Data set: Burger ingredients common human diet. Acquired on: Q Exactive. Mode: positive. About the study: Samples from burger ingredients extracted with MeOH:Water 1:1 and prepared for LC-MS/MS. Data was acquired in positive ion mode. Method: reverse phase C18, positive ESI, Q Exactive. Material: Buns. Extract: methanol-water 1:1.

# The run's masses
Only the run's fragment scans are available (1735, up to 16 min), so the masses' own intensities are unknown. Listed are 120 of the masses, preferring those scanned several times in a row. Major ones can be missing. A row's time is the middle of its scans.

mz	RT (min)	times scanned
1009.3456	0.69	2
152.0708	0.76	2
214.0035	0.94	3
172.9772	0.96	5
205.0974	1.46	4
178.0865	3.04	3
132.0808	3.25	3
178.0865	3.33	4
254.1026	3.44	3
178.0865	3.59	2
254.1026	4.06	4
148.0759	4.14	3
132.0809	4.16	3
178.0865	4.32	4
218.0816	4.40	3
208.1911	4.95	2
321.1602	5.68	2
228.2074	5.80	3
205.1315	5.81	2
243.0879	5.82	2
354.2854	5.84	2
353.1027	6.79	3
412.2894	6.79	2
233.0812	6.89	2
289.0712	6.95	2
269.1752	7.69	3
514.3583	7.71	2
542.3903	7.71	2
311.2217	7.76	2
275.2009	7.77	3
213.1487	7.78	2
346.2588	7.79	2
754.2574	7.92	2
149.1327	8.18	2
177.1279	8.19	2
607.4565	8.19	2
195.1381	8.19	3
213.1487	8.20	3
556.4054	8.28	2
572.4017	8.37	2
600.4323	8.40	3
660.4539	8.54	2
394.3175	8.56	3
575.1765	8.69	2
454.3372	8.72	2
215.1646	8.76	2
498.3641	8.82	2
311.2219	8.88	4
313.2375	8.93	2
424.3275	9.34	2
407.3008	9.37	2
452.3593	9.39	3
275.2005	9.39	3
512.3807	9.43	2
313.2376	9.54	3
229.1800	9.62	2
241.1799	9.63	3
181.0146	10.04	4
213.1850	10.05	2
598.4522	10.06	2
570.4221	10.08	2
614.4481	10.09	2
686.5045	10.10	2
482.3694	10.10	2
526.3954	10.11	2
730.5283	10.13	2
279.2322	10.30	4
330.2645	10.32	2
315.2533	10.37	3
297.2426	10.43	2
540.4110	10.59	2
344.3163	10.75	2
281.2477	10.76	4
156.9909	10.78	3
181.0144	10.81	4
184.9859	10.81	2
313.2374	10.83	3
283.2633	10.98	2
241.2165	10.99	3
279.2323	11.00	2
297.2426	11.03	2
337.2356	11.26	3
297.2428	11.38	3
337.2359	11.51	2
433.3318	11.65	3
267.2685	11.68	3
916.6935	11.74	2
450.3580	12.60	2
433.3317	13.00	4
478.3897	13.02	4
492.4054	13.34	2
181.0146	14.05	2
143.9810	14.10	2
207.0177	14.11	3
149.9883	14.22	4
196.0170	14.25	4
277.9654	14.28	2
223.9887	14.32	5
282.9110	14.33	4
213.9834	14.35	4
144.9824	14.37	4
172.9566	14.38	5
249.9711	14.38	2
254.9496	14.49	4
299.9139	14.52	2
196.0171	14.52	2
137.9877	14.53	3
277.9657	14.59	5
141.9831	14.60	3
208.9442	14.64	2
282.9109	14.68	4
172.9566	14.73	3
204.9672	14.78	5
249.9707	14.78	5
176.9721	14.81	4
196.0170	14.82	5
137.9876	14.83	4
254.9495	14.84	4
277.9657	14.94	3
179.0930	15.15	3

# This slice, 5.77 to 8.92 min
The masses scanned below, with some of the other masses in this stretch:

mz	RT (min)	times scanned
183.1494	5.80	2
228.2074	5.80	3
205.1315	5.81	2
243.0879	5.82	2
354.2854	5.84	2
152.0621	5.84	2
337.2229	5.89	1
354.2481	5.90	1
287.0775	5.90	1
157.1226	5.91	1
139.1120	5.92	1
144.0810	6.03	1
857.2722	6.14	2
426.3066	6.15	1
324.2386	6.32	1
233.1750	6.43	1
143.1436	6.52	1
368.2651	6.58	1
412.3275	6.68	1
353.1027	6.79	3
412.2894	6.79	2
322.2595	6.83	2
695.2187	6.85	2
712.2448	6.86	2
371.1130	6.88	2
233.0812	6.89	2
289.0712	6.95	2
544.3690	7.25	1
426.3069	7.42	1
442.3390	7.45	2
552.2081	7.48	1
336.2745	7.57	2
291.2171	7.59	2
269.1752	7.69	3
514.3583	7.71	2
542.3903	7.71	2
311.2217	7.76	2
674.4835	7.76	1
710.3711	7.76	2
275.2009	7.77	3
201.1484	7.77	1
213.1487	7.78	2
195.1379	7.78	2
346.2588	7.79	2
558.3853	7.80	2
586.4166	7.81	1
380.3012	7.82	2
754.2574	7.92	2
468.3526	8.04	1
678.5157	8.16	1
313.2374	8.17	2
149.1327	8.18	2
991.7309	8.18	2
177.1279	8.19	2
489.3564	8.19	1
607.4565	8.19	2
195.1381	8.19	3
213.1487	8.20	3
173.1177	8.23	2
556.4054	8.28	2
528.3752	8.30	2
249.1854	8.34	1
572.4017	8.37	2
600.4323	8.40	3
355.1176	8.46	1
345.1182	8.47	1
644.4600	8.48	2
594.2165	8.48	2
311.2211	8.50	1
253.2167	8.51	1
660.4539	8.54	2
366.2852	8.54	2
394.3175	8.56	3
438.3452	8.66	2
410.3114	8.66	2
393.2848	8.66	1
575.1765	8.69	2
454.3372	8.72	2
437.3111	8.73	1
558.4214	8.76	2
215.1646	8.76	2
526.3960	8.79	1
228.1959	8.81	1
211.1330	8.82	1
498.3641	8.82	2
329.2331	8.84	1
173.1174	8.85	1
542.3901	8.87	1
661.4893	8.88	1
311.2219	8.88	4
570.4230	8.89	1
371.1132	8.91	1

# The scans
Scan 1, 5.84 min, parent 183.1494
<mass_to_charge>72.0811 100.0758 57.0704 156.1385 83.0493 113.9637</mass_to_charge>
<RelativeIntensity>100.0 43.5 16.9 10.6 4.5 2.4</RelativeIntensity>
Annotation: The ion is C10H19N2O+.
Fragment ions:
- 156.1385 C9H18NO+ (HCN lost)
- 100.0758 C5H10NO+ (C5H9N lost)
- 83.0493 C5H7O+
- 72.0811 C4H10N+
- 57.0704 C4H9+

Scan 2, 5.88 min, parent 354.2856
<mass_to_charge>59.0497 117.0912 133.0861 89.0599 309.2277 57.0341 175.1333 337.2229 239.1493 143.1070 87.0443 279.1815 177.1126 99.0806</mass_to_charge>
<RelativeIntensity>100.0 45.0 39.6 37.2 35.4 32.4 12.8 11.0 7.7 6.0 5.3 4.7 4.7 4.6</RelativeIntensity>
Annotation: Ion C17H40NO6+, likely [M+NH4]+ of C17H36O6; structure open. A better scan would help confirm this.
Possible structures for C17H36O6 [M+NH4]+ (probability):
- CCOCC(C)OCC(C)OCC(C)OCC(C)OCC(C)O, p=0.37
- CCOC(C)COC(C)COC(C)COC(C)COC(C)CO, p=0.24
- none of these, p=0.39
Fragment ions:
- 309.2277 C15H33O6+ (C2H7N lost)
- 239.1493 C10H23O6+
- 177.1126 C8H17O4+
- 175.1333 C9H19O3+
- 143.1070 C8H15O2+
- 133.0861 C6H13O3+
- 117.0912 C6H13O2+
- 99.0806 C6H11O+
- 89.0599 C4H9O2+
- 87.0443 C4H7O2+
- 59.0497 C3H7O+
- 57.0341 C3H5O+

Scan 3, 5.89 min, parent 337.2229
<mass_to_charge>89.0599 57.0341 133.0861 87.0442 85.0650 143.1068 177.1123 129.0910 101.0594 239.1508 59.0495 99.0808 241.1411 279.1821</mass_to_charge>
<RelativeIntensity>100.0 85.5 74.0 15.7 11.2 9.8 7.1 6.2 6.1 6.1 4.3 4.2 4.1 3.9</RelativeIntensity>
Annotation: Ion C16H33O7+, likely [M+H]+ of C16H32O7; structure open.
Fragment ions:
- 177.1123 C8H17O4+
- 143.1068 C8H15O2+
- 133.0861 C6H13O3+
- 129.0910 C7H13O2+
- 101.0594 C5H9O2+
- 99.0808 C6H11O+
- 89.0599 C4H9O2+
- 87.0442 C4H7O2+
- 85.0650 C5H9O+
- 59.0495 C3H7O+
- 57.0341 C3H5O+

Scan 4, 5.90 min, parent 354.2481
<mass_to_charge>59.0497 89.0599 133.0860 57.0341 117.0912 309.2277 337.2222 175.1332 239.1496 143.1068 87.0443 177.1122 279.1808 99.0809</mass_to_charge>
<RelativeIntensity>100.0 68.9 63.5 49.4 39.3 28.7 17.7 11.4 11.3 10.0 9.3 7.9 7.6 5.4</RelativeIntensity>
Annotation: Elutes with scan 3, and together they fit one molecule, C16H32O7, as [M+H]+ there and [M+NH4]+ here. From this scan alone: Precursor loses NH3 to 337.2222, CH3NO to 309.2277. Candidate ion formulas, none certain: C16H36NO7+, score 0.83. If right, neutral C16H32O7, [M+NH4]+. Under C16H36NO7+: fragments: 337.2222 C16H33O7+, 309.2277 C15H33O6+, 279.1808 C13H27O6+, 239.1496 C10H23O6+, 177.1122 C8H17O4+, 175.1332 C9H19O3+, 143.1068 C8H15O2+, 133.0860 C6H13O3+, 117.0912 C6H13O2+, 99.0809 C6H11O+, 89.0599 C4H9O2+, 87.0443 C4H7O2+, 59.0497 C3H7O+, 57.0341 C3H5O+.

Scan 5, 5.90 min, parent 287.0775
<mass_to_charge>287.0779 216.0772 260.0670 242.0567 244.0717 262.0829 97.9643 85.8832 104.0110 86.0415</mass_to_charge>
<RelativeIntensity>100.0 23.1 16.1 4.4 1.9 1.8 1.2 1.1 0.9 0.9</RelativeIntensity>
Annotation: Ion C13H11N4O4+, likely [M+H]+ of C13H10N4O4; structure open. Class: Pteridines and derivatives.
Fragment ions:
- 287.0779 C13H11N4O4+ precursor
- 260.0670 C12H10N3O4+ (HCN lost)
- 244.0717 C12H10N3O3+ (HNCO lost)
- 242.0567 C12H8N3O3+ (CH3NO lost)
- 216.0772 C11H10N3O2+ (C2HNO2 lost)

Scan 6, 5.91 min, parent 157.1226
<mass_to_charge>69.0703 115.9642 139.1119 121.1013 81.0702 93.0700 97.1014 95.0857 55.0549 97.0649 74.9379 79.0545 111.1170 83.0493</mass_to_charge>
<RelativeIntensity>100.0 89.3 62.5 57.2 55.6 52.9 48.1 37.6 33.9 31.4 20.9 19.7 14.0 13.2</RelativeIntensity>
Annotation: Ion C9H17O2+, likely [M+H]+ of C9H16O2; structure open.
Possible structures for C9H16O2 [M+H]+ (probability):
- Delta-nonalactone, CCCCC1CCCC(=O)O1, p=0.10
- Allyl hexanoate, C=CCOC(=O)CCCCC, p=0.08
- Hept-trans-2-en-1-yl acetate, CCCCC=CCOC(C)=O, p=0.06
- 8-ethyloxocan-2-one, CCC1CCCCCC(=O)O1, p=0.06
- -Nonanolactone, CCCCCC1CCC(=O)O1, p=0.05
- none of these, p=0.65
Fragment ions:
- 139.1119 C9H15O+ (H2O lost)
- 121.1013 C9H13+ (2 H2O lost)
- 111.1170 C8H15+ (CH2O2 lost)
- 97.1014 C7H13+ (C2H4O2 lost)
- 97.0649 C6H9O+ (C3H8O lost)
- 95.0857 C7H11+ (C2H6O2 lost)
- 93.0700 C7H9+
- 83.0493 C5H7O+ (C4H10O lost)
- 81.0702 C6H9+ (C3H8O2 lost)
- 79.0545 C6H7+
- 69.0703 C5H9+ (C4H8O2 lost)
- 55.0549 C4H7+

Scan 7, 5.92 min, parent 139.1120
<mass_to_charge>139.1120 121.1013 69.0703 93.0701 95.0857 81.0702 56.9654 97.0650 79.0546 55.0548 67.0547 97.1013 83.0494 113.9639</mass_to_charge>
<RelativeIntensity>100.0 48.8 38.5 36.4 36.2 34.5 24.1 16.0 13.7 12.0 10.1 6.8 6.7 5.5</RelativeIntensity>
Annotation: Elutes with scan 6, and together they fit one molecule, C9H16O2, as [M+H]+ there and [M+H-H2O]+ here. So this ion is probably C9H15O+.
Fragment ions:
- 139.1120 C9H15O+ precursor
- 121.1013 C9H13+ (H2O lost)
- 97.1013 C7H13+ (C2H2O lost)
- 97.0650 C6H9O+ (C3H6 lost)
- 95.0857 C7H11+ (C2H4O lost)
- 93.0701 C7H9+ (C2H6O lost)
- 83.0494 C5H7O+ (C4H8 lost)
- 81.0702 C6H9+ (C3H6O lost)
- 79.0546 C6H7+ (C3H8O lost)
- 69.0703 C5H9+ (C4H6O lost)
- 67.0547 C5H7+ (C4H8O lost)
- 55.0548 C4H7+ (C5H8O lost)

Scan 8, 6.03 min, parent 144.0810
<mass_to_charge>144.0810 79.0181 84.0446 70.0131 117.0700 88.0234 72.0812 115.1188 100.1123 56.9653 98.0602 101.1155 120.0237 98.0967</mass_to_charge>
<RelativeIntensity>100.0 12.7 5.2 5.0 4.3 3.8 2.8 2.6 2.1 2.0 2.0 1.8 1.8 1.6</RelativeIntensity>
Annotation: Best ion formula, uncertain: C10H10N+. The call may need more than this one scan.

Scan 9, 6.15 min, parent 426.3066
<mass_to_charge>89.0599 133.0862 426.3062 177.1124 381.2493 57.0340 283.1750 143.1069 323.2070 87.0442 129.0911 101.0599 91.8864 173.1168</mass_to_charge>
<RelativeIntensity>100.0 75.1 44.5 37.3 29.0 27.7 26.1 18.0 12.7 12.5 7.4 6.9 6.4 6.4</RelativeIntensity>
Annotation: Best ion formula, uncertain: C20H44NO8+.
Fragment ions:
- 426.3062 C20H44NO8+ precursor
- 381.2493 C18H37O8+ (C2H7N lost)
- 323.2070 C15H31O7+
- 283.1750 C12H27O7+
- 177.1124 C8H17O4+
- 173.1168 C9H17O3+
- 143.1069 C8H15O2+
- 133.0862 C6H13O3+
- 129.0911 C7H13O2+
- 101.0599 C5H9O2+
- 89.0599 C4H9O2+
- 87.0442 C4H7O2+
- 57.0340 C3H5O+

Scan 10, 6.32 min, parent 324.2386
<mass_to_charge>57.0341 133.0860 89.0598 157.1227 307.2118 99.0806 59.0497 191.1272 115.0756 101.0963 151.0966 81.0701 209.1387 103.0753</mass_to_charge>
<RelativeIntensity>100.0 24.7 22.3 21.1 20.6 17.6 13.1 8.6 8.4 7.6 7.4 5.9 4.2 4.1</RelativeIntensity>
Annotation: Ion C15H34NO6+, likely [M+NH4]+ of C15H30O6; structure open.
Possible structures for C15H30O6 [M+NH4]+ (probability):
- C=CCOCC(C)OCC(C)OCCOCCOCCO (in silico), p=0.14
- none of these, p=0.86
Fragment ions:
- 307.2118 C15H31O6+ (NH3 lost)
- 209.1387 C9H21O5+
- 191.1272 C9H19O4+
- 157.1227 C9H17O2+
- 151.0966 C6H15O4+
- 133.0860 C6H13O3+
- 115.0756 C6H11O2+
- 103.0753 C5H11O2+
- 101.0963 C6H13O+
- 99.0806 C6H11O+
- 89.0598 C4H9O2+
- 81.0701 C6H9+
- 59.0497 C3H7O+
- 57.0341 C3H5O+

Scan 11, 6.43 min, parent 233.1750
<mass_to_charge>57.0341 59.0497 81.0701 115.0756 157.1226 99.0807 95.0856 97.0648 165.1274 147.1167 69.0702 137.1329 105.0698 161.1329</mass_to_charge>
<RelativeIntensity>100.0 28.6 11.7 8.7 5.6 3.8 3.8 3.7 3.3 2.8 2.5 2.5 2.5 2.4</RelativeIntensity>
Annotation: The ion is C12H25O4+.
Possible structures (probability):
- C=CCOCC(C)OCC(C)OCC(C)O as [M+H]+, p=0.05
- Tetrapropylene glycol, CC(O)COC(C)COC(C)COC(C)CO as [M+H-H2O]+, p=0.05
- none of these, p=0.90
Fragment ions:
- 157.1226 C9H17O2+ (C3H8O2 lost)
- 115.0756 C6H11O2+
- 81.0701 C6H9+
- 59.0497 C3H7O+
- 57.0341 C3H5O+

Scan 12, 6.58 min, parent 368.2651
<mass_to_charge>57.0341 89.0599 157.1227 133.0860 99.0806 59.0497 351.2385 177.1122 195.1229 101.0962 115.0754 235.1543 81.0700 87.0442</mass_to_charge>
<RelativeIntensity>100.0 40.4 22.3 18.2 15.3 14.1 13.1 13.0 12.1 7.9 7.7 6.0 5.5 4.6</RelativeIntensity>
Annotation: Ion C17H38NO7+, likely [M+NH4]+ of C17H34O7; structure open. Class: Organooxygen compounds.
Possible structures for C17H34O7 [M+NH4]+ (probability):
- C=CCOCC(C)OCC(C)OCCOCCOCCOCCO (in silico), p=0.18
- none of these, p=0.82
Fragment ions:
- 351.2385 C17H35O7+ (NH3 lost)
- 235.1543 C11H23O5+
- 195.1229 C8H19O5+
- 177.1122 C8H17O4+
- 157.1227 C9H17O2+
- 133.0860 C6H13O3+
- 115.0754 C6H11O2+
- 101.0962 C6H13O+
- 99.0806 C6H11O+
- 89.0599 C4H9O2+
- 87.0442 C4H7O2+
- 81.0700 C6H9+
- 59.0497 C3H7O+
- 57.0341 C3H5O+

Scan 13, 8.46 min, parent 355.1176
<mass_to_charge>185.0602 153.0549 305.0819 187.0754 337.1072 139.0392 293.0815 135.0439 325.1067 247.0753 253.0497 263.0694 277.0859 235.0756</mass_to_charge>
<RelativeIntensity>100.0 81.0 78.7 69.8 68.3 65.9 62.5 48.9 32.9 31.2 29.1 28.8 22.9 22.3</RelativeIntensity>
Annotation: The ion is C20H19O6+.
Fragment ions:
- 337.1072 C20H17O5+ (H2O lost)
- 325.1067 C19H17O5+ (CH2O lost)
- 305.0819 C19H13O4+
- 293.0815 C18H13O4+ (C2H6O2 lost)
- 277.0859 C18H13O3+ (C2H6O3 lost)
- 253.0497 C15H9O4+
- 247.0753 C17H11O2+
- 235.0756 C16H11O2+
- 187.0754 C12H11O2+
- 185.0602 C12H9O2+
- 153.0549 C8H9O3+
- 139.0392 C7H7O3+
- 135.0439 C8H7O2+

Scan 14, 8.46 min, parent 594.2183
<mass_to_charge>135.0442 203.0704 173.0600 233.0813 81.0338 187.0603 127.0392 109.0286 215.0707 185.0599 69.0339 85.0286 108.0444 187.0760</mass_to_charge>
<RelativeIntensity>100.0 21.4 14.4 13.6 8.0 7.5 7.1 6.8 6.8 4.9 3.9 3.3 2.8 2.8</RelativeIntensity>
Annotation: Ion C28H36NO13+, likely [M+NH4]+ of C28H32O13; structure open.
Fragment ions:
- 233.0813 C13H13O4+
- 215.0707 C13H11O3+
- 203.0704 C12H11O3+
- 187.0603 C8H11O5+
- 185.0599 C12H9O2+
- 173.0600 C11H9O2+
- 135.0442 C8H7O2+
- 127.0392 C6H7O3+
- 109.0286 C6H5O2+
- 81.0338 C5H5O+

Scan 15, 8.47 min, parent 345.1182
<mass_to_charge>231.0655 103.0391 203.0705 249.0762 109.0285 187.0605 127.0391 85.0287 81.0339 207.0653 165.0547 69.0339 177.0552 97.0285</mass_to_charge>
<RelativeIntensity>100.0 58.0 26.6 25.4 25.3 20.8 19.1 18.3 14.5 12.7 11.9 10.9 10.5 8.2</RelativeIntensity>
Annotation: Ion C15H21O9+, likely [M+H]+ of C15H20O9; structure open.
Possible structures for C15H20O9 [M+H]+ (probability):
- COc1cc(OC2OC(COC(C)=O)C(O)C(O)C2O)ccc1O (in silico), p=0.13
- none of these, p=0.87
Fragment ions:
- 249.0762 C13H13O5+
- 231.0655 C13H11O4+
- 207.0653 C11H11O4+
- 203.0705 C12H11O3+
- 187.0605 C8H11O5+
- 177.0552 C10H9O3+
- 165.0547 C9H9O3+
- 127.0391 C6H7O3+
- 109.0285 C6H5O2+
- 103.0391 C4H7O3+
- 97.0285 C5H5O2+
- 85.0287 C4H5O2+
- 81.0339 C5H5O+
- 69.0339 C4H5O+

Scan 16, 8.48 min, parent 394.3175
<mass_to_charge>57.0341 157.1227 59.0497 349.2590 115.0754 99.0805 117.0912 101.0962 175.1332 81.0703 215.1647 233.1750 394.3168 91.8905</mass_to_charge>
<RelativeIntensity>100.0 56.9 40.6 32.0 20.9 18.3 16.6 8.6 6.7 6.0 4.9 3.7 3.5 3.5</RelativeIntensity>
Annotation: Ion C20H44NO6+, likely [M+NH4]+ of C20H40O6; structure open.
Possible structures for C20H40O6 [M+NH4]+ (probability):
- C=CCOCC(C)OCC(C)OCC(C)OCC(C)OCC(C)OCC (in silico), p=0.08
- C=CCOC(C)COC(C)COC(C)COC(C)COC(C)COCC (in silico), p=0.04
- none of these, p=0.88
Fragment ions:
- 394.3168 C20H44NO6+ precursor
- 349.2590 C18H37O6+ (C2H7N lost)
- 215.1647 C12H23O3+
- 175.1332 C9H19O3+
- 157.1227 C9H17O2+
- 117.0912 C6H13O2+
- 115.0754 C6H11O2+
- 101.0962 C6H13O+
- 99.0805 C6H11O+
- 81.0703 C6H9+
- 59.0497 C3H7O+
- 57.0341 C3H5O+

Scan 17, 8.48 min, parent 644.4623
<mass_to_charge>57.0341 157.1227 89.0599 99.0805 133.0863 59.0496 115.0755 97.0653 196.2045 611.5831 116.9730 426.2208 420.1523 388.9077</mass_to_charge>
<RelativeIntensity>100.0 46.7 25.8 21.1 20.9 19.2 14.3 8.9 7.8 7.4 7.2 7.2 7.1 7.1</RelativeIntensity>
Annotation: Ion C31H66NO12+, likely [M+NH4]+ of C31H62O12; structure open.
Possible structures for C31H62O12 [M+NH4]+ (probability):
- C=CCOCC(C)OCC(C)OCC(C)OCC(C)OCC(C)OCC(C)OCCOCCOCCOCCOCCO (in silico), p=0.10
- none of these, p=0.90
Fragment ions:
- 157.1227 C9H17O2+
- 133.0863 C6H13O3+
- 115.0755 C6H11O2+
- 99.0805 C6H11O+
- 97.0653 C6H9O+
- 89.0599 C4H9O2+
- 59.0496 C3H7O+
- 57.0341 C3H5O+

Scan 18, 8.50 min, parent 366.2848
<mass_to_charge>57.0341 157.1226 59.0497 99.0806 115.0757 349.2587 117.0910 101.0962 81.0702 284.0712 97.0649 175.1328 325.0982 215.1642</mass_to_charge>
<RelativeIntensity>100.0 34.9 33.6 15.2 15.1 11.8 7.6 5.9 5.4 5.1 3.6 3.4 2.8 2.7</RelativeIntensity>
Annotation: Ion C18H40NO6+, likely [M+NH4]+ of C18H36O6; structure open.
Possible structures for C18H36O6 [M+NH4]+ (probability):
- C=CCOCC(C)OCC(C)OCC(C)OCC(C)OCC(C)O, p=0.38
- C=CCOC(C)COC(C)COC(C)COC(C)COC(C)CO, p=0.17
- CC1COC(C)COC(C)COC(C)COC(C)COC(C)CO1, p=0.16
- none of these, p=0.29
Fragment ions:
- 349.2587 C18H37O6+ (NH3 lost)
- 157.1226 C9H17O2+
- 117.0910 C6H13O2+
- 115.0757 C6H11O2+
- 101.0962 C6H13O+
- 99.0806 C6H11O+
- 81.0702 C6H9+
- 59.0497 C3H7O+
- 57.0341 C3H5O+

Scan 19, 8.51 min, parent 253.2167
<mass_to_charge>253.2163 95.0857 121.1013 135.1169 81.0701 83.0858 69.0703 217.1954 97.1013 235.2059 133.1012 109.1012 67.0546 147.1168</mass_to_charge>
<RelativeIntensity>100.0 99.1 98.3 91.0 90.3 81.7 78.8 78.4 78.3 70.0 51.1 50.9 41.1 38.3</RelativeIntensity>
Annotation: The ion is C16H29O2+.
Fragment ions:
- 253.2163 C16H29O2+ precursor
- 235.2059 C16H27O+ (H2O lost)
- 217.1954 C16H25+ (2 H2O lost)
- 135.1169 C10H15+
- 133.1012 C10H13+
- 121.1013 C9H13+
- 109.1012 C8H13+
- 97.1013 C7H13+
- 95.0857 C7H11+
- 83.0858 C6H11+
- 81.0701 C6H9+
- 69.0703 C5H9+
- 67.0546 C5H7+

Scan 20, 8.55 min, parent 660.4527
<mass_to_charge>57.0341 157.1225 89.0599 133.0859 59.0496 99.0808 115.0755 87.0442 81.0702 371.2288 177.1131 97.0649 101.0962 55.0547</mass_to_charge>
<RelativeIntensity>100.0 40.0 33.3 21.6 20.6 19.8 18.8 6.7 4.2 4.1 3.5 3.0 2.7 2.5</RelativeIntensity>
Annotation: Ion C31H66NO13+, likely [M+NH4]+ of C31H62O13; structure open.
Possible structures for C31H62O13 [M+NH4]+ (probability):
- C=CCOCC(C)OCC(C)OCC(C)OCC(C)OCCOCCOCCOCCOCCOCCOCCOCCO (in silico), p=0.11
- none of these, p=0.89
Fragment ions:
- 371.2288 C16H35O9+
- 157.1225 C9H17O2+
- 133.0859 C6H13O3+
- 115.0755 C6H11O2+
- 99.0808 C6H11O+
- 89.0599 C4H9O2+
- 87.0442 C4H7O2+
- 81.0702 C6H9+
- 59.0496 C3H7O+
- 57.0341 C3H5O+

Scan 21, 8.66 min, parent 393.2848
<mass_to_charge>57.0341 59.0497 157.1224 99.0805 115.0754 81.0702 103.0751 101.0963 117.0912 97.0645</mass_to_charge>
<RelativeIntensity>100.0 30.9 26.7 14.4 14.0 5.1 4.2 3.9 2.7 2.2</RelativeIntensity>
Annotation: Best ion formula, uncertain: C20H41O7+. Class: Organooxygen compounds.
Fragment ions:
- 157.1224 C9H17O2+
- 115.0754 C6H11O2+
- 103.0751 C5H11O2+
- 99.0805 C6H11O+
- 81.0702 C6H9+
- 59.0497 C3H7O+
- 57.0341 C3H5O+

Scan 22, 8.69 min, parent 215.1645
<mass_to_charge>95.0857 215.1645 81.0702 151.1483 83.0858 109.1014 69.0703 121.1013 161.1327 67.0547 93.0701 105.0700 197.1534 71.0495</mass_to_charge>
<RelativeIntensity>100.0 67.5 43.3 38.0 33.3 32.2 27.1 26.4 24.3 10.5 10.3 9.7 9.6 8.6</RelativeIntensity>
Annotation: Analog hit: Dodecanedioic acid | O=C(O)CCCCCCCCCCC(=O)O | [M+H-H2O]+ | delta +2.0157 | +H2. That gives C12H23O3+. Suggests two more hydrogens (a reduced form). The link is tentative.
Fragment ions:
- 215.1645 C12H23O3+ precursor
- 161.1327 C12H17+ (3 H2O lost)
- 151.1483 C11H19+ (CH2O2 + H2O lost)
- 121.1013 C9H13+
- 109.1014 C8H13+
- 105.0700 C8H9+
- 95.0857 C7H11+
- 93.0701 C7H9+
- 83.0858 C6H11+
- 81.0702 C6H9+
- 71.0495 C4H7O+
- 69.0703 C5H9+
- 67.0547 C5H7+

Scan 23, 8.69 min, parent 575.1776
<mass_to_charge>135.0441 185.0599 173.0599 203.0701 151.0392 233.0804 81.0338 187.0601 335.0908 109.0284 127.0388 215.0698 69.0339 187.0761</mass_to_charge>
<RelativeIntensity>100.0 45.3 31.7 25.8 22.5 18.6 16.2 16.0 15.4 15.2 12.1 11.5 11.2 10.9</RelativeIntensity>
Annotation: Ion C28H31O13+, likely [M+H]+ of C28H30O13; structure open. Class: Lignan glycosides.
Possible structures for C28H30O13 [M+H]+ (probability):
- CC(=O)OCC1OC(Oc2cc3c(cc2C2OCC4C(c5ccc6c(c5)OCO6)OCC24)OCO3)C(O)C(O)C1O (in silico), p=0.19
- none of these, p=0.81
Fragment ions:
- 335.0908 C20H15O5+
- 233.0804 C13H13O4+
- 215.0698 C13H11O3+
- 203.0701 C12H11O3+
- 187.0761 C12H11O2+
- 187.0601 C8H11O5+
- 185.0599 C12H9O2+
- 173.0599 C11H9O2+
- 151.0392 C8H7O3+
- 135.0441 C8H7O2+
- 127.0388 C6H7O3+
- 109.0284 C6H5O2+
- 81.0338 C5H5O+
- 69.0339 C4H5O+

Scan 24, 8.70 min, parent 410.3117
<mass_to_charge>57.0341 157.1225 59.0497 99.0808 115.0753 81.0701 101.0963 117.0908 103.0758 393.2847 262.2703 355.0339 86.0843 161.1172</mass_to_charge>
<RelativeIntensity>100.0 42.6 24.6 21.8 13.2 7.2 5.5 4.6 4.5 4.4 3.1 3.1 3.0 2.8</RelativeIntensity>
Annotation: Ion C20H44NO7+, likely [M+NH4]+ of C20H40O7; structure open. Class: Organooxygen compounds.
Possible structures for C20H40O7 [M+NH4]+ (probability):
- C=COC(C)COC(C)COC(C)COC(C)COC(C)COC(C)CO, p=0.05
- C=COCC(C)OCC(C)OCC(C)OCC(C)OCC(C)OCC(C)O, p=0.04
- C=CCOCC(C)OCC(C)OCC(C)OCC(C)OCC(C)OCCO (in silico), p=0.03
- none of these, p=0.88
Fragment ions:
- 393.2847 C20H41O7+ (NH3 lost)
- 157.1225 C9H17O2+
- 117.0908 C6H13O2+
- 115.0753 C6H11O2+
- 103.0758 C5H11O2+
- 101.0963 C6H13O+
- 99.0808 C6H11O+
- 81.0701 C6H9+
- 59.0497 C3H7O+
- 57.0341 C3H5O+

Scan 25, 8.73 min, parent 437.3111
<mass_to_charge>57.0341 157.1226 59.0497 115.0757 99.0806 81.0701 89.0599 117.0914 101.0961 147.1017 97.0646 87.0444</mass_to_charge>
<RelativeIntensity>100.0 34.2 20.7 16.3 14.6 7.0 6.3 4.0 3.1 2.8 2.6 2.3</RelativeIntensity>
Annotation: Ion C22H45O8+, likely [M+H]+ of C22H44O8; structure open.
Possible structures for C22H44O8 [M+H]+ (probability):
- C=CCOCC(C)OCC(C)OCC(C)OCC(C)OCC(C)OCC(O)COC (in silico), p=0.17
- none of these, p=0.83
Fragment ions:
- 157.1226 C9H17O2+
- 117.0914 C6H13O2+
- 115.0757 C6H11O2+
- 99.0806 C6H11O+
- 89.0599 C4H9O2+
- 81.0701 C6H9+
- 59.0497 C3H7O+
- 57.0341 C3H5O+

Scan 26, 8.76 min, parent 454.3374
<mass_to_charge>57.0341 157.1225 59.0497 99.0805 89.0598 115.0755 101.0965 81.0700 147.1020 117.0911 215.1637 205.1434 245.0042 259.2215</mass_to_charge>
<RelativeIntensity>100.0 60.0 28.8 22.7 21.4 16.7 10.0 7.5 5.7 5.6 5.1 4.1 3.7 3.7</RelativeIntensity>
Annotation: Elutes with scan 25, and together they fit one molecule, C22H44O8, as [M+H]+ there and [M+NH4]+ here. So this ion is probably C22H48NO8+.
Fragment ions:
- 215.1637 C12H23O3+
- 205.1434 C10H21O4+
- 157.1225 C9H17O2+
- 147.1020 C7H15O3+
- 117.0911 C6H13O2+
- 115.0755 C6H11O2+
- 101.0965 C6H13O+
- 99.0805 C6H11O+
- 89.0598 C4H9O2+
- 81.0700 C6H9+
- 59.0497 C3H7O+
- 57.0341 C3H5O+

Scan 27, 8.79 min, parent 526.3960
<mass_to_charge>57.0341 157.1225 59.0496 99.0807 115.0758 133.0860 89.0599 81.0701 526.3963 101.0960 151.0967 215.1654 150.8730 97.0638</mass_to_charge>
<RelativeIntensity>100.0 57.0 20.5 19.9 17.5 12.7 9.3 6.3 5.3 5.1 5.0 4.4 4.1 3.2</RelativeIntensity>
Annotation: Ion C26H56NO9+, likely [M+NH4]+ of C26H52O9; structure open. Class: Organooxygen compounds.
Fragment ions:
- 526.3963 C26H56NO9+ precursor
- 215.1654 C12H23O3+
- 157.1225 C9H17O2+
- 151.0967 C6H15O4+
- 133.0860 C6H13O3+
- 115.0758 C6H11O2+
- 101.0960 C6H13O+
- 99.0807 C6H11O+
- 89.0599 C4H9O2+
- 81.0701 C6H9+
- 59.0496 C3H7O+
- 57.0341 C3H5O+

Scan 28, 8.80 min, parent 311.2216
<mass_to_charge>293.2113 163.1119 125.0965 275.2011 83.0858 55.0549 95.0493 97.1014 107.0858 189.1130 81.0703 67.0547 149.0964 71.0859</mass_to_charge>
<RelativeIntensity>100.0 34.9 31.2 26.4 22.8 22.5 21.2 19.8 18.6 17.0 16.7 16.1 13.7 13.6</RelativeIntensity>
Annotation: The ion is C18H31O4+.
Fragment ions:
- 293.2113 C18H29O3+ (H2O lost)
- 275.2011 C18H27O2+ (2 H2O lost)
- 189.1130 C9H17O4+
- 163.1119 C11H15O+
- 149.0964 C10H13O+
- 125.0965 C8H13O+
- 107.0858 C8H11+
- 97.1014 C7H13+
- 95.0493 C6H7O+
- 83.0858 C6H11+
- 81.0703 C6H9+
- 71.0859 C5H11+
- 67.0547 C5H7+
- 55.0549 C4H7+

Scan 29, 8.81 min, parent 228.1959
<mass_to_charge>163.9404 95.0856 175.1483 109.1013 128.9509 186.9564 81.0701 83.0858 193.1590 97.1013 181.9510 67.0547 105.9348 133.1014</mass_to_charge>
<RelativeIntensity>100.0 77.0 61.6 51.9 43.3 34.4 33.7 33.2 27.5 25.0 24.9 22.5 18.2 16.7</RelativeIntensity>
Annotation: The ion is C13H26NO2+.
Fragment ions:
- 193.1590 C13H21O+ (H2O + NH3 lost)
- 175.1483 C13H19+ (2 H2O + NH3 lost)
- 133.1014 C10H13+
- 109.1013 C8H13+
- 97.1013 C7H13+
- 95.0856 C7H11+
- 83.0858 C6H11+
- 81.0701 C6H9+
- 67.0547 C5H7+

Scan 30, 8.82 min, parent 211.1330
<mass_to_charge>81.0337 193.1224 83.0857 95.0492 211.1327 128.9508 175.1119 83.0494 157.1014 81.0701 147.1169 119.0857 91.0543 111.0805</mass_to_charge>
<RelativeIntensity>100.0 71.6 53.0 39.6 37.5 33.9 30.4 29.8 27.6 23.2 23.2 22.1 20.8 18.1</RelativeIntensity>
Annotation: The ion is C12H19O3+.
Fragment ions:
- 211.1327 C12H19O3+ precursor
- 193.1224 C12H17O2+ (H2O lost)
- 175.1119 C12H15O+ (2 H2O lost)
- 157.1014 C12H13+ (3 H2O lost)
- 147.1169 C11H15+ (CH2O2 + H2O lost)
- 119.0857 C9H11+ (C3H8O3 lost)
- 111.0805 C7H11O+
- 95.0492 C6H7O+
- 91.0543 C7H7+
- 83.0857 C6H11+
- 83.0494 C5H7O+
- 81.0701 C6H9+
- 81.0337 C5H5O+

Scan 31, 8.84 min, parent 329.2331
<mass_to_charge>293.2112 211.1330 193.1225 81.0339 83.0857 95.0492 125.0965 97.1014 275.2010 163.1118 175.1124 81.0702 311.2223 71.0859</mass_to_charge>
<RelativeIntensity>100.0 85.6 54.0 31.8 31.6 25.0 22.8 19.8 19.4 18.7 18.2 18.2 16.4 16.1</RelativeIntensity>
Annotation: Ion C18H33O5+, likely [M+H]+ of C18H32O5; structure open.
Fragment ions:
- 311.2223 C18H31O4+ (H2O lost)
- 293.2112 C18H29O3+ (2 H2O lost)
- 275.2010 C18H27O2+ (3 H2O lost)
- 211.1330 C12H19O3+
- 175.1124 C12H15O+
- 163.1118 C11H15O+
- 125.0965 C8H13O+
- 97.1014 C7H13+
- 95.0492 C6H7O+
- 83.0857 C6H11+
- 81.0702 C6H9+
- 81.0339 C5H5O+
- 71.0859 C5H11+

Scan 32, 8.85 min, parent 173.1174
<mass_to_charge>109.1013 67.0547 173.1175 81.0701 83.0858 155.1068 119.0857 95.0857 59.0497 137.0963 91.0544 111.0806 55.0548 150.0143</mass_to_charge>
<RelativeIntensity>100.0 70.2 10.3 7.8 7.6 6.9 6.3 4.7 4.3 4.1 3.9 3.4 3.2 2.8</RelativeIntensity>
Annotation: The ion is C9H17O3+.
Fragment ions:
- 173.1175 C9H17O3+ precursor
- 155.1068 C9H15O2+ (H2O lost)
- 137.0963 C9H13O+ (2 H2O lost)
- 119.0857 C9H11+ (3 H2O lost)
- 109.1013 C8H13+ (CH2O2 + H2O lost)
- 95.0857 C7H11+ (C2H6O3 lost)
- 83.0858 C6H11+ (C3H6O3 lost)
- 81.0701 C6H9+ (C3H8O3 lost)
- 67.0547 C5H7+
- 59.0497 C3H7O+

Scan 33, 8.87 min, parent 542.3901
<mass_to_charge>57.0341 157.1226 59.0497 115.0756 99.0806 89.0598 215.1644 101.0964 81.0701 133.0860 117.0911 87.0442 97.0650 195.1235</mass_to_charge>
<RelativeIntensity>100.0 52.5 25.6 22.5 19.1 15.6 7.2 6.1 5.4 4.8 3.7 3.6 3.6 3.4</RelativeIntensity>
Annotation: Ion C26H56NO10+, likely [M+NH4]+ of C26H52O10; structure open.
Possible structures for C26H52O10 [M+NH4]+ (probability):
- C=CCOCC(C)OCC(C)OCC(C)OCC(C)OCC(C)OCCOCCOCCOCCO (in silico), p=0.16
- C=CCOC(C)COC(C)COC(C)COC(C)COC(C)COCCOCCOCCOCCO (in silico), p=0.03
- none of these, p=0.81
Fragment ions:
- 215.1644 C12H23O3+
- 157.1226 C9H17O2+
- 133.0860 C6H13O3+
- 115.0756 C6H11O2+
- 101.0964 C6H13O+
- 99.0806 C6H11O+
- 89.0598 C4H9O2+
- 81.0701 C6H9+
- 59.0497 C3H7O+
- 57.0341 C3H5O+

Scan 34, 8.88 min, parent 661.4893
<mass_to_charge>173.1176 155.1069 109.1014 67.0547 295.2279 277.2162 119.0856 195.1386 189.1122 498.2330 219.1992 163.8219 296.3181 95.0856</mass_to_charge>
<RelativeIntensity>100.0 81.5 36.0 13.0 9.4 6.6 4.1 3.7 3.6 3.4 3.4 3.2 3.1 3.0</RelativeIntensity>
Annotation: The ion is C36H69O10+.
Fragment ions:
- 295.2279 C18H31O3+
- 277.2162 C18H29O2+
- 173.1176 C9H17O3+
- 155.1069 C9H15O2+
- 119.0856 C9H11+
- 109.1014 C8H13+
- 67.0547 C5H7+

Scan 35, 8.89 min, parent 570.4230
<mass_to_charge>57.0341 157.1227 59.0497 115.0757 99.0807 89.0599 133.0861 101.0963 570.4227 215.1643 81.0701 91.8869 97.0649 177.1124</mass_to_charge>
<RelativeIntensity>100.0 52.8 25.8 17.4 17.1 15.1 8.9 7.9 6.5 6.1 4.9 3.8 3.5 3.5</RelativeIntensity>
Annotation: Ion C28H60NO10+, likely [M+NH4]+ of C28H56O10; structure open.
Fragment ions:
- 570.4227 C28H60NO10+ precursor
- 215.1643 C12H23O3+
- 157.1227 C9H17O2+
- 133.0861 C6H13O3+
- 115.0757 C6H11O2+
- 101.0963 C6H13O+
- 99.0807 C6H11O+
- 89.0599 C4H9O2+
- 81.0701 C6H9+
- 59.0497 C3H7O+
- 57.0341 C3H5O+

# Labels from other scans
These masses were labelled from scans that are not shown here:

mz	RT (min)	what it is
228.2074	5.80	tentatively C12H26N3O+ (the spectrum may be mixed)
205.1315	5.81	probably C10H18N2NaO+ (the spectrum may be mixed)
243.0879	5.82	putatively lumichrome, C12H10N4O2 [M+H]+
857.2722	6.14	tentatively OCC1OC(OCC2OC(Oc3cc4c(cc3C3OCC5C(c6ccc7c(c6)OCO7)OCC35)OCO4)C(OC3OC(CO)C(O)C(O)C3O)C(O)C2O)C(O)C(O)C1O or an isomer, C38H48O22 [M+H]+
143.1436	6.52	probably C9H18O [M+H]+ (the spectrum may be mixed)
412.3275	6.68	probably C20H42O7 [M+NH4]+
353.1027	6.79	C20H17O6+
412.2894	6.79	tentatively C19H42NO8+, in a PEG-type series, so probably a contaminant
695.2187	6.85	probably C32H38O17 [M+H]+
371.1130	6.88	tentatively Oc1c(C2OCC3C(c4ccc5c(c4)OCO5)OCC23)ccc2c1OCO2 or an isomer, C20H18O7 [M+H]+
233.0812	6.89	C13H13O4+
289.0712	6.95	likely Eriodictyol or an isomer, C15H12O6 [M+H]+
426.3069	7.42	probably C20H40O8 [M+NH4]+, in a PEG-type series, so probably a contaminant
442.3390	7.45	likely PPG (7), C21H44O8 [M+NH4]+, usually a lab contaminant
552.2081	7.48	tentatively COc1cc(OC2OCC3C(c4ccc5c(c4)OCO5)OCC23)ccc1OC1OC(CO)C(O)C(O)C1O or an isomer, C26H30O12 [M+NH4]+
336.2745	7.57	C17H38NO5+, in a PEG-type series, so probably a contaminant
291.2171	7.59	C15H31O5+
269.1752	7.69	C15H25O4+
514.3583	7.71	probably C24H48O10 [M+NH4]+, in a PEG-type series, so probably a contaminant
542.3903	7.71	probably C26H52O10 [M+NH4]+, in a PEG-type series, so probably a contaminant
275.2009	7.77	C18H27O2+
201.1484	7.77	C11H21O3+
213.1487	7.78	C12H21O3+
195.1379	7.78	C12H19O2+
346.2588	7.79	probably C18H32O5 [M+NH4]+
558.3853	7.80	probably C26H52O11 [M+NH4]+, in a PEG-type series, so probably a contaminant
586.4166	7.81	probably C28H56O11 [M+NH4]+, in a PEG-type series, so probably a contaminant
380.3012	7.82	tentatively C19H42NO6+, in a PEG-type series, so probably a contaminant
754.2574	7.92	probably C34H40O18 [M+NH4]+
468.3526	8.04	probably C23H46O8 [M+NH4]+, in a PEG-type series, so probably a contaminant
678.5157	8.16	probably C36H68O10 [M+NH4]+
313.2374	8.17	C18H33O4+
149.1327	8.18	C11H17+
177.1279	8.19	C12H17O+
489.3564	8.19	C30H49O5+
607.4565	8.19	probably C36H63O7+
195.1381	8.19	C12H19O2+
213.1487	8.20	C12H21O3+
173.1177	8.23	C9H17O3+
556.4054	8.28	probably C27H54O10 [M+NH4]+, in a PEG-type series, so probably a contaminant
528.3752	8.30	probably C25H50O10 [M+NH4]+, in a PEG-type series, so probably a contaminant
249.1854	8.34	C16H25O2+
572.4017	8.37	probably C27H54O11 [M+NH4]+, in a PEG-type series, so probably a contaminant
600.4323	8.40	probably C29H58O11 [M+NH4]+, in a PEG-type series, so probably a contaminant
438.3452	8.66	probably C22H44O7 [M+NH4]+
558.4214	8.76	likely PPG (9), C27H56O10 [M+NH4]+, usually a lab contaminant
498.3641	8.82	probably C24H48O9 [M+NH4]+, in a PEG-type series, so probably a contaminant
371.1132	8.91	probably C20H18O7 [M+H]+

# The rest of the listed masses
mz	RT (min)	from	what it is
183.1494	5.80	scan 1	C10H19N2O+
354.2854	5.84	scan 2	probably C17H36O6 [M+NH4]+
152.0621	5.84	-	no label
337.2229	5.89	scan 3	probably C16H32O7 [M+H]+
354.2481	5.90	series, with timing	probably [M+NH4]+ of the molecule that gives 337.2229 (C16H32O7)
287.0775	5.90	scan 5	probably C13H10N4O4 [M+H]+
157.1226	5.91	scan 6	probably C9H16O2 [M+H]+
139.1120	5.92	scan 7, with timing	probably [M+H-H2O]+ of the molecule that gives 157.1226 (C9H16O2)
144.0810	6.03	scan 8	tentatively C10H10N+
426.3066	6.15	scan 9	tentatively C20H44NO8+
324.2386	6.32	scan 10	probably C15H30O6 [M+NH4]+
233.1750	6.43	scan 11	C12H25O4+, in a PEG-type series, so probably a contaminant
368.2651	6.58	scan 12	probably C17H34O7 [M+NH4]+
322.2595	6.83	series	probably a PEG-type polymer or detergent, one of a series 44.026 Da apart in neutral mass
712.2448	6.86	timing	probably [M+NH4]+ of the molecule that gives 695.2187 (C32H38O17)
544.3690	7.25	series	probably a PEG-type polymer or detergent, one of a series 44.026 Da apart in neutral mass
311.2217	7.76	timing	probably [M+H-H2O]+ of the molecule that gives 346.2588 (C18H32O5)
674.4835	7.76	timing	probably [2M+NH4]+ of the molecule that gives 346.2588 (C18H32O5)
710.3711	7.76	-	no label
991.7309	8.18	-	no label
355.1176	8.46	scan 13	C20H19O6+
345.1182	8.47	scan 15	probably C15H20O9 [M+H]+
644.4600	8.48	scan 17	probably C31H62O12 [M+NH4]+, in a PEG-type series, so probably a contaminant
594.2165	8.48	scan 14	probably C28H32O13 [M+NH4]+
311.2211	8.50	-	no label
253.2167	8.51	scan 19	C16H29O2+
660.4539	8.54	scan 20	probably C31H62O13 [M+NH4]+, in a PEG-type series, so probably a contaminant
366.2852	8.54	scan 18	probably C18H36O6 [M+NH4]+, in a PEG-type series, so probably a contaminant
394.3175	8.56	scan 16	probably C20H40O6 [M+NH4]+
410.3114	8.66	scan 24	probably C20H40O7 [M+NH4]+, in a PEG-type series, so probably a contaminant
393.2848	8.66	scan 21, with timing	probably [M+H]+ of the molecule that gives 410.3114 (C20H40O7), in a PEG-type series, so probably a contaminant
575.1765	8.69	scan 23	probably C28H30O13 [M+H]+
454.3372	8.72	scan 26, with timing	probably [M+NH4]+ of the molecule that gives 437.3111 (C22H44O8), in a PEG-type series, so probably a contaminant
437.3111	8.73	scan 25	probably C22H44O8 [M+H]+, in a PEG-type series, so probably a contaminant
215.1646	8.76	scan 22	C12H23O3+
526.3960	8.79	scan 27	probably C26H52O9 [M+NH4]+
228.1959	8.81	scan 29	C13H26NO2+
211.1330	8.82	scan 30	C12H19O3+
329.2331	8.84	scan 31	probably C18H32O5 [M+H]+
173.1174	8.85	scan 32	C9H17O3+
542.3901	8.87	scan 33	probably C26H52O10 [M+NH4]+, in a PEG-type series, so probably a contaminant
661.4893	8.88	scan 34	C36H69O10+
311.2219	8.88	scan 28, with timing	probably [M+H-H2O]+ of the molecule that gives 329.2331 (C18H32O5)
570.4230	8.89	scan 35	probably C28H56O10 [M+NH4]+

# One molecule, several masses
- At 5.89 min, 2 masses probably come from one molecule, C16H32O7: 337.2229 [M+H]+ and 354.2481 [M+NH4]+.
- At 5.91 min, 2 masses probably come from one molecule, C9H16O2: 157.1226 [M+H]+ and 139.1120 [M+H-H2O]+.
- At 6.85 min, 2 masses probably come from one molecule, C32H38O17: 695.2187 [M+H]+ and 712.2448 [M+NH4]+.
- At 7.79 min, 3 masses probably come from one molecule, C18H32O5: 346.2588 [M+NH4]+, 311.2217 [M+H-H2O]+ and 674.4835 [2M+NH4]+.
- At 8.66 min, 2 masses probably come from one molecule, C20H40O7, in a PEG-type series, so probably a contaminant: 410.3114 [M+NH4]+ and 393.2848 [M+H]+.
- At 8.73 min, 2 masses probably come from one molecule, C22H44O8, in a PEG-type series, so probably a contaminant: 437.3111 [M+H]+ and 454.3372 [M+NH4]+.
- At 8.84 min, 2 masses probably come from one molecule, C18H32O5: 329.2331 [M+H]+ and 311.2219 [M+H-H2O]+.